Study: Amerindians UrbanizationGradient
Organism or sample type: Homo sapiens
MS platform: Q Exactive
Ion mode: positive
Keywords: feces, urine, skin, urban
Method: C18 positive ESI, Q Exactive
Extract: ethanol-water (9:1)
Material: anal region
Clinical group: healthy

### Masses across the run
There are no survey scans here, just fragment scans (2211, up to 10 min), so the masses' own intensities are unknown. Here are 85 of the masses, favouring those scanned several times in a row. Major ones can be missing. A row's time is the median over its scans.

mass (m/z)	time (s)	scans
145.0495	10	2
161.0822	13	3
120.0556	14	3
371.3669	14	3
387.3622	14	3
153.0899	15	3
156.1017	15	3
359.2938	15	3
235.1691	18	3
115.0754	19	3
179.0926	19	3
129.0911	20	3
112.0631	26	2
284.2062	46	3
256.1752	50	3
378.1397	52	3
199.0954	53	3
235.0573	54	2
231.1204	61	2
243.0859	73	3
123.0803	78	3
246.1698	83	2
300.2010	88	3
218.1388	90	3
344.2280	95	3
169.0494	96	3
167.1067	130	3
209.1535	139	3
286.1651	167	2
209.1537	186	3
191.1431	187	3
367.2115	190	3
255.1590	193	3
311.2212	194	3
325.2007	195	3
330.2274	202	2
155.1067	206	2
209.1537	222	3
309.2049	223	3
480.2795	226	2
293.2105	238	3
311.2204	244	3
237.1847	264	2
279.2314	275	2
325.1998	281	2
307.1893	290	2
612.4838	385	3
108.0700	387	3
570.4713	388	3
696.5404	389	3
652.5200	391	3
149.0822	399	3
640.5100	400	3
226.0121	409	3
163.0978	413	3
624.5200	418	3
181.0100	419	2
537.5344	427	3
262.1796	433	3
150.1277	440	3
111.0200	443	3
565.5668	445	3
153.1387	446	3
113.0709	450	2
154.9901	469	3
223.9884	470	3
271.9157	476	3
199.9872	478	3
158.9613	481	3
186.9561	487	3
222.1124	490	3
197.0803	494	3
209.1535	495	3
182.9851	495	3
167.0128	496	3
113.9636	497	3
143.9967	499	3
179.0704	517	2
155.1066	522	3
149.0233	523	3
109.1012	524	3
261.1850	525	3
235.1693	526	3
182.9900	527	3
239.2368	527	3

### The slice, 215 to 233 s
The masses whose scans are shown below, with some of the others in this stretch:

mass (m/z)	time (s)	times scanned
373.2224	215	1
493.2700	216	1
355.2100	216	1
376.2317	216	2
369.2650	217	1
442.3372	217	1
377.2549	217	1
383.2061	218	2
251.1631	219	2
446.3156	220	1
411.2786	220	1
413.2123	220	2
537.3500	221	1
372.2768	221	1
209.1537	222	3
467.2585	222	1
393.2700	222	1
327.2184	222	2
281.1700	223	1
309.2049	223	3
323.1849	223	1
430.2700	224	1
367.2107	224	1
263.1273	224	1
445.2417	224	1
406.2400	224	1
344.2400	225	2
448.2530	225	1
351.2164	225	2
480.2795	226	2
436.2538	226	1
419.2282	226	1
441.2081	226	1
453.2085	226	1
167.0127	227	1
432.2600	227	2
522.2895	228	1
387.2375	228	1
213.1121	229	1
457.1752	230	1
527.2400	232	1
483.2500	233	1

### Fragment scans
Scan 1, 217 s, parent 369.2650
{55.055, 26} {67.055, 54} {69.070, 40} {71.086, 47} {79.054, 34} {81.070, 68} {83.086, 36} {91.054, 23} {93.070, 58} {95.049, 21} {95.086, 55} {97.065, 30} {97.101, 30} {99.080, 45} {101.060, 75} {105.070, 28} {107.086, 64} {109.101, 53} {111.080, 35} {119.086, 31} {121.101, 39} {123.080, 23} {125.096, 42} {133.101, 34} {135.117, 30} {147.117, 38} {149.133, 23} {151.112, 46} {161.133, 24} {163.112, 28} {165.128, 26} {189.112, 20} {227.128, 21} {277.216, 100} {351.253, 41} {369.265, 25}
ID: Peaks explained: 277.216 C18H29O2+, 101.060 C5H9O2+. Tentative composition C21H37O5+.

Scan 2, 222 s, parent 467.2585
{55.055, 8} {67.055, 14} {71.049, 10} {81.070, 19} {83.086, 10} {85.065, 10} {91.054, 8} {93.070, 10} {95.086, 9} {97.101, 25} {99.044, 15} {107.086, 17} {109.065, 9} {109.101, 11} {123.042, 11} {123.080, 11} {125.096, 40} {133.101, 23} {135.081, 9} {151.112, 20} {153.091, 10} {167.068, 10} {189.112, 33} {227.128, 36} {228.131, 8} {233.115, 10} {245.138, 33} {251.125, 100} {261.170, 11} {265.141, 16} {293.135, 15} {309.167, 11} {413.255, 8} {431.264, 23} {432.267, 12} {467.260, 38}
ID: Small ions: 151.112 C10H15O+, 107.086 C8H11+, 99.044 C5H7O2+, 97.101 C7H13+, 81.070 C6H9+.

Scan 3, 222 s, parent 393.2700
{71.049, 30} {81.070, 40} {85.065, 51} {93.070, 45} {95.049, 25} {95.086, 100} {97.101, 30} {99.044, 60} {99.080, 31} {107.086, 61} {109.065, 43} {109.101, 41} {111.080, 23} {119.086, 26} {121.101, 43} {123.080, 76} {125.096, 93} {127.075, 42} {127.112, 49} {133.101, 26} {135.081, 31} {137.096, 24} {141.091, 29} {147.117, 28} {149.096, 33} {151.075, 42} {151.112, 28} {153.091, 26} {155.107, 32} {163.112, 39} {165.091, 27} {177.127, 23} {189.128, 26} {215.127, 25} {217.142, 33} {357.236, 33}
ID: Small ions: 127.112 C8H15O+, 107.086 C8H11+, 99.044 C5H7O2+, 95.086 C7H11+, 85.065 C5H9O+. Formula candidates: C17H37N4O6+, score 0.16.

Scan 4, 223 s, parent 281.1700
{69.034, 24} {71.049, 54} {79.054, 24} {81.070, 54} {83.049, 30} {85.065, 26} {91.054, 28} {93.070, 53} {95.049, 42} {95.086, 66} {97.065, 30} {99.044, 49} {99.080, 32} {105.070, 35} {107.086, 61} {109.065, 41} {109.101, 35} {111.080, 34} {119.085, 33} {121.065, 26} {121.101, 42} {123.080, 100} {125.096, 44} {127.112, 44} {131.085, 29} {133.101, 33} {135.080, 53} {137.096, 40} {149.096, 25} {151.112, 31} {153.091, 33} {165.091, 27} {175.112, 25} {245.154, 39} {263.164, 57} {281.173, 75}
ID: Small ions: 107.086 C8H11+, 95.086 C7H11+, 93.070 C7H9+, 81.070 C6H9+, 71.049 C4H7O+. Formula candidates: C11H25N2O6+, score 0.20.

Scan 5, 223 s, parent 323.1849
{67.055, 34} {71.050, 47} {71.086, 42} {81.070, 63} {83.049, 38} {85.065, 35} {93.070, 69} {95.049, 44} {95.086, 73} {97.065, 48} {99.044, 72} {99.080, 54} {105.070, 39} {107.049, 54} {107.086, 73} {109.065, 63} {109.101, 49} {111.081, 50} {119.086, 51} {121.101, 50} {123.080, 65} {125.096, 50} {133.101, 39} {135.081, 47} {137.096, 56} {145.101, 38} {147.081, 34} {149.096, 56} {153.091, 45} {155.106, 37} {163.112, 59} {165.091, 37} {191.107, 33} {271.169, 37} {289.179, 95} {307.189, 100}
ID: Ion formula C18H27O5+; adduct and structure open. A better scan would help confirm this.

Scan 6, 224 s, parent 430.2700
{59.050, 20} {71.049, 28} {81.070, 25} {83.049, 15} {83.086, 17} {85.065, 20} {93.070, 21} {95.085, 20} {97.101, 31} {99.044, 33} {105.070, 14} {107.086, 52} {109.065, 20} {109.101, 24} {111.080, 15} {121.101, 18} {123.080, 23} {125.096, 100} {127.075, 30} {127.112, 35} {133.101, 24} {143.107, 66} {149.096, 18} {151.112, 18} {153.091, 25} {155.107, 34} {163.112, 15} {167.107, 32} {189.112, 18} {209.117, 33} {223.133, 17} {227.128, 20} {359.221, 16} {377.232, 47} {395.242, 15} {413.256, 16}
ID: Tentative composition C24H36N3O4+. A better scan would help confirm this.

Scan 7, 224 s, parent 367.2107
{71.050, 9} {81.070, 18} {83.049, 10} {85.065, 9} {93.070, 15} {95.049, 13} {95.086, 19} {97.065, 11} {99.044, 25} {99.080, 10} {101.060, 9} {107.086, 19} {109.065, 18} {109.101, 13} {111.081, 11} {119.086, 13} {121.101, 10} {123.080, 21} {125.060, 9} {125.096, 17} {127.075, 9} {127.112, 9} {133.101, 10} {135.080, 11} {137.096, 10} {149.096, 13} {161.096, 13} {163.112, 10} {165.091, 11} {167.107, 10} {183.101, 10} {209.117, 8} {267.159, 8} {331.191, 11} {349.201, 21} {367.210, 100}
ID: Assigned ions: 349.201 C20H29O5+, 99.044 C5H7O2+, 95.086 C7H11+. Ion formula C20H31O6+; adduct and structure open.

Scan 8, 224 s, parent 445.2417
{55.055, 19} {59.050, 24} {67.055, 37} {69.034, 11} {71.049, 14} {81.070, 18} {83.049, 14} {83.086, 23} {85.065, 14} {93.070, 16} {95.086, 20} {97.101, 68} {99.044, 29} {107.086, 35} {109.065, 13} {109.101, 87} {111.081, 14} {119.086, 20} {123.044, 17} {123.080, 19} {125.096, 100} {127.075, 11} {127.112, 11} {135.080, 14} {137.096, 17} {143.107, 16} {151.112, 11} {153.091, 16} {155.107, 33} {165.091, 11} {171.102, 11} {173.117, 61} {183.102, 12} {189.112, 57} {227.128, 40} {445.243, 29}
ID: Ion C22H37O9+, likely [M+H]+ of C22H36O9; structure open.

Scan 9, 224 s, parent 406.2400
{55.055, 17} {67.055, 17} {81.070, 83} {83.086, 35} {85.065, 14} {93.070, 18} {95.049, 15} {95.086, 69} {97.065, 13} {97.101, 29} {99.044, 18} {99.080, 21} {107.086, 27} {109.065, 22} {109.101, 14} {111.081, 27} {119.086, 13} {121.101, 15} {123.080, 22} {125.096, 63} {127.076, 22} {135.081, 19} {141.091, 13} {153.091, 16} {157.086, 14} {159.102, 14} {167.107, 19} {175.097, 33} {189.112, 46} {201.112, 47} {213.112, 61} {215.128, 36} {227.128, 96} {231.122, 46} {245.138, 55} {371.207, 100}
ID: Small ions: 107.086 C8H11+, 97.101 C7H13+, 95.086 C7H11+, 83.086 C6H11+, 81.070 C6H9+.

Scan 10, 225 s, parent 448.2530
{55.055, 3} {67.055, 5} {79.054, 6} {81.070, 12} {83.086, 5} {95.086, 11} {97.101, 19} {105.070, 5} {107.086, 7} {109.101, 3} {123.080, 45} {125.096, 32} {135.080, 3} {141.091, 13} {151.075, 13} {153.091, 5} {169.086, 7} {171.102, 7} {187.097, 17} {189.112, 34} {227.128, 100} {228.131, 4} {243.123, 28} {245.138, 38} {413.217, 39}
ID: Mass differences fit H2O + NH3 to 413.217. Tentative composition C21H38NO9+.

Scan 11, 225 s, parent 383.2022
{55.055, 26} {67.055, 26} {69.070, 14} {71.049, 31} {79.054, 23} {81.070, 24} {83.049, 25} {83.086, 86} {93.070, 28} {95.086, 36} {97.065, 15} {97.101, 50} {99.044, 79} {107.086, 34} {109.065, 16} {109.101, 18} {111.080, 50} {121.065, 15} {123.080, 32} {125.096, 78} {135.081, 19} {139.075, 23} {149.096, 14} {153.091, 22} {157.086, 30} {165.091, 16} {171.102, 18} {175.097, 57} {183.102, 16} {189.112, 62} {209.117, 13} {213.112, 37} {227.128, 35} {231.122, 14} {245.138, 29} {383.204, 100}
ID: Tentative composition C18H32NaO7+. This spectrum alone may not be enough to confirm it.
Possible structures for C18H32O7 [M+Na]+ (probability):
  Tributyl citrate, CCCCOC(=O)CC(O)(CC(=O)OCCCC)C(=O)OCCCC: 0.43
  none of these: 0.57

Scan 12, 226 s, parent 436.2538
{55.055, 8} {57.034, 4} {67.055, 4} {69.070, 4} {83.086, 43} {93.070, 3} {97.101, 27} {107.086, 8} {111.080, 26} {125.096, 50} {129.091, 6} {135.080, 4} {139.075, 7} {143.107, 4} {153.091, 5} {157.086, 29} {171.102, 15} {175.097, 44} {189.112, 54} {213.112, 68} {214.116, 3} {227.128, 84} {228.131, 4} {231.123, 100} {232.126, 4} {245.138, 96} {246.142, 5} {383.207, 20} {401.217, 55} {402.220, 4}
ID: Mass differences fit H2O + NH3 to 401.217. Tentative composition C20H38NO9+.

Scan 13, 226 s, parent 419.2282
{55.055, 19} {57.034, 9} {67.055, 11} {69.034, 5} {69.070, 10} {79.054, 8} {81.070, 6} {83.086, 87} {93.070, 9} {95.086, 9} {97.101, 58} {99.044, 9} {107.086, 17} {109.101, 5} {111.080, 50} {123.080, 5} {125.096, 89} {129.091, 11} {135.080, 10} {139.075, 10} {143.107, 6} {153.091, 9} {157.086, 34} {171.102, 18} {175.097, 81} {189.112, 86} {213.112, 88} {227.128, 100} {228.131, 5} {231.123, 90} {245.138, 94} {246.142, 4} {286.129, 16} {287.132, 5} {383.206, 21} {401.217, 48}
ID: Mass differences fit H2O to 401.217, 2 H2O to 383.206. Tentative composition C20H35O9+.

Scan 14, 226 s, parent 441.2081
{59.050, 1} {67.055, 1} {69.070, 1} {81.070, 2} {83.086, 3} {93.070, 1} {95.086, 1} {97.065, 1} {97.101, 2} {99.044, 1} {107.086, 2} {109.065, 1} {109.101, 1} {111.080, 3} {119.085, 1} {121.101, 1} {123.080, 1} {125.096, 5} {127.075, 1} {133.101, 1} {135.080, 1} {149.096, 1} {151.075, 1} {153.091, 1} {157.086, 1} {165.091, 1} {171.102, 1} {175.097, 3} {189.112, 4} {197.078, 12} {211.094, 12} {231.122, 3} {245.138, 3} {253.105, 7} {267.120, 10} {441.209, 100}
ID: Tentative composition C20H34NaO9+.

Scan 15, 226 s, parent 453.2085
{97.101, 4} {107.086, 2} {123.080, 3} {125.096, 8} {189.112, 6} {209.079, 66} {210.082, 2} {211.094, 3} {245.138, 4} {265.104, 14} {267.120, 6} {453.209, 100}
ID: Ion C21H34NaO9+, likely [M+Na]+ of C21H34O9; structure open.

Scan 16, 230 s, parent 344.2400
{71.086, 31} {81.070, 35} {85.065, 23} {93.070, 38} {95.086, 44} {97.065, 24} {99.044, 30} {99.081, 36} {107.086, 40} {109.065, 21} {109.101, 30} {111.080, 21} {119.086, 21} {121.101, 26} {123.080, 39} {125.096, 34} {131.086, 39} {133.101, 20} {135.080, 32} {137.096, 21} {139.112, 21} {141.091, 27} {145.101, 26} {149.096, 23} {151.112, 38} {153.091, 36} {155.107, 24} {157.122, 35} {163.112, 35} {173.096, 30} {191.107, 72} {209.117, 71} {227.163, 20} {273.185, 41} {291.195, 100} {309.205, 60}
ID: Ion formula C16H35NNaO5+; adduct and structure open. Another ion of the same compound would help confirm this.

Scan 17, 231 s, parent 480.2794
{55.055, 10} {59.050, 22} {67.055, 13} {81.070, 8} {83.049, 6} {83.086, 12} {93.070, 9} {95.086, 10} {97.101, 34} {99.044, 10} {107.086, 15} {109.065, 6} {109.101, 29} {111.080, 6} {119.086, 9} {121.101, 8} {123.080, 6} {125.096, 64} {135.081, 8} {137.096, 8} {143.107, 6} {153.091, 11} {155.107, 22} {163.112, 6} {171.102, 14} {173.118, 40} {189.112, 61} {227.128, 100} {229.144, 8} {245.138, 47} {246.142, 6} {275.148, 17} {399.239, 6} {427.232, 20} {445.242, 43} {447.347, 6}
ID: Mass differences fit H2O + NH3 to 445.242. Tentative composition C22H42NO10+.

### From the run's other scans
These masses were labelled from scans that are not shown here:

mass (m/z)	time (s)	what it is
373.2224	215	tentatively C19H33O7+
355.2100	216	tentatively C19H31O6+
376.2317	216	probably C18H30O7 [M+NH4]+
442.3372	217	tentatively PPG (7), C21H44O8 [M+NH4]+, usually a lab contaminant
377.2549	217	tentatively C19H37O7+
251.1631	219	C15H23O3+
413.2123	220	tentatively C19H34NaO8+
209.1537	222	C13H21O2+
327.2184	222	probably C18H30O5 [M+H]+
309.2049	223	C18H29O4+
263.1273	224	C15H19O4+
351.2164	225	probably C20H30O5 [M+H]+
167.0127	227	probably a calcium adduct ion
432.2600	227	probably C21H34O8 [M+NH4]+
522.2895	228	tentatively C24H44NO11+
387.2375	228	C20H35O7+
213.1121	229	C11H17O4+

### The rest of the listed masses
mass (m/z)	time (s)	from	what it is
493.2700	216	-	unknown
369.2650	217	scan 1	tentatively C21H37O5+
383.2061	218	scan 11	tentatively C18H32NaO7+
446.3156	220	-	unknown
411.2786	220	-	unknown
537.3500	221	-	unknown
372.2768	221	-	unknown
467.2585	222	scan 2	unknown
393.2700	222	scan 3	unknown
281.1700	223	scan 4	unknown
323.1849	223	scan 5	probably C18H27O5+
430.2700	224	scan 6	tentatively C24H36N3O4+
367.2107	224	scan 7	C20H31O6+
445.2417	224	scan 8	probably C22H36O9 [M+H]+
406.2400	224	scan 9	unknown
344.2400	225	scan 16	probably C16H35NNaO5+
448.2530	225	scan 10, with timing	probably [M+NH4]+ of the molecule that gives 453.2085 (C21H34O9)
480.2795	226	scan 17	tentatively C22H42NO10+
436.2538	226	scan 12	tentatively C20H38NO9+
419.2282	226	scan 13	tentatively C20H35O9+
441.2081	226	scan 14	tentatively C20H34NaO9+
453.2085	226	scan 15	probably C21H34O9 [M+Na]+
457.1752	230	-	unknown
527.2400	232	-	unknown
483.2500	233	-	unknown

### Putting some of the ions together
- At 226 s, 2 masses probably come from one molecule, C21H34O9: 453.2085 [M+Na]+ and 448.2530 [M+NH4]+.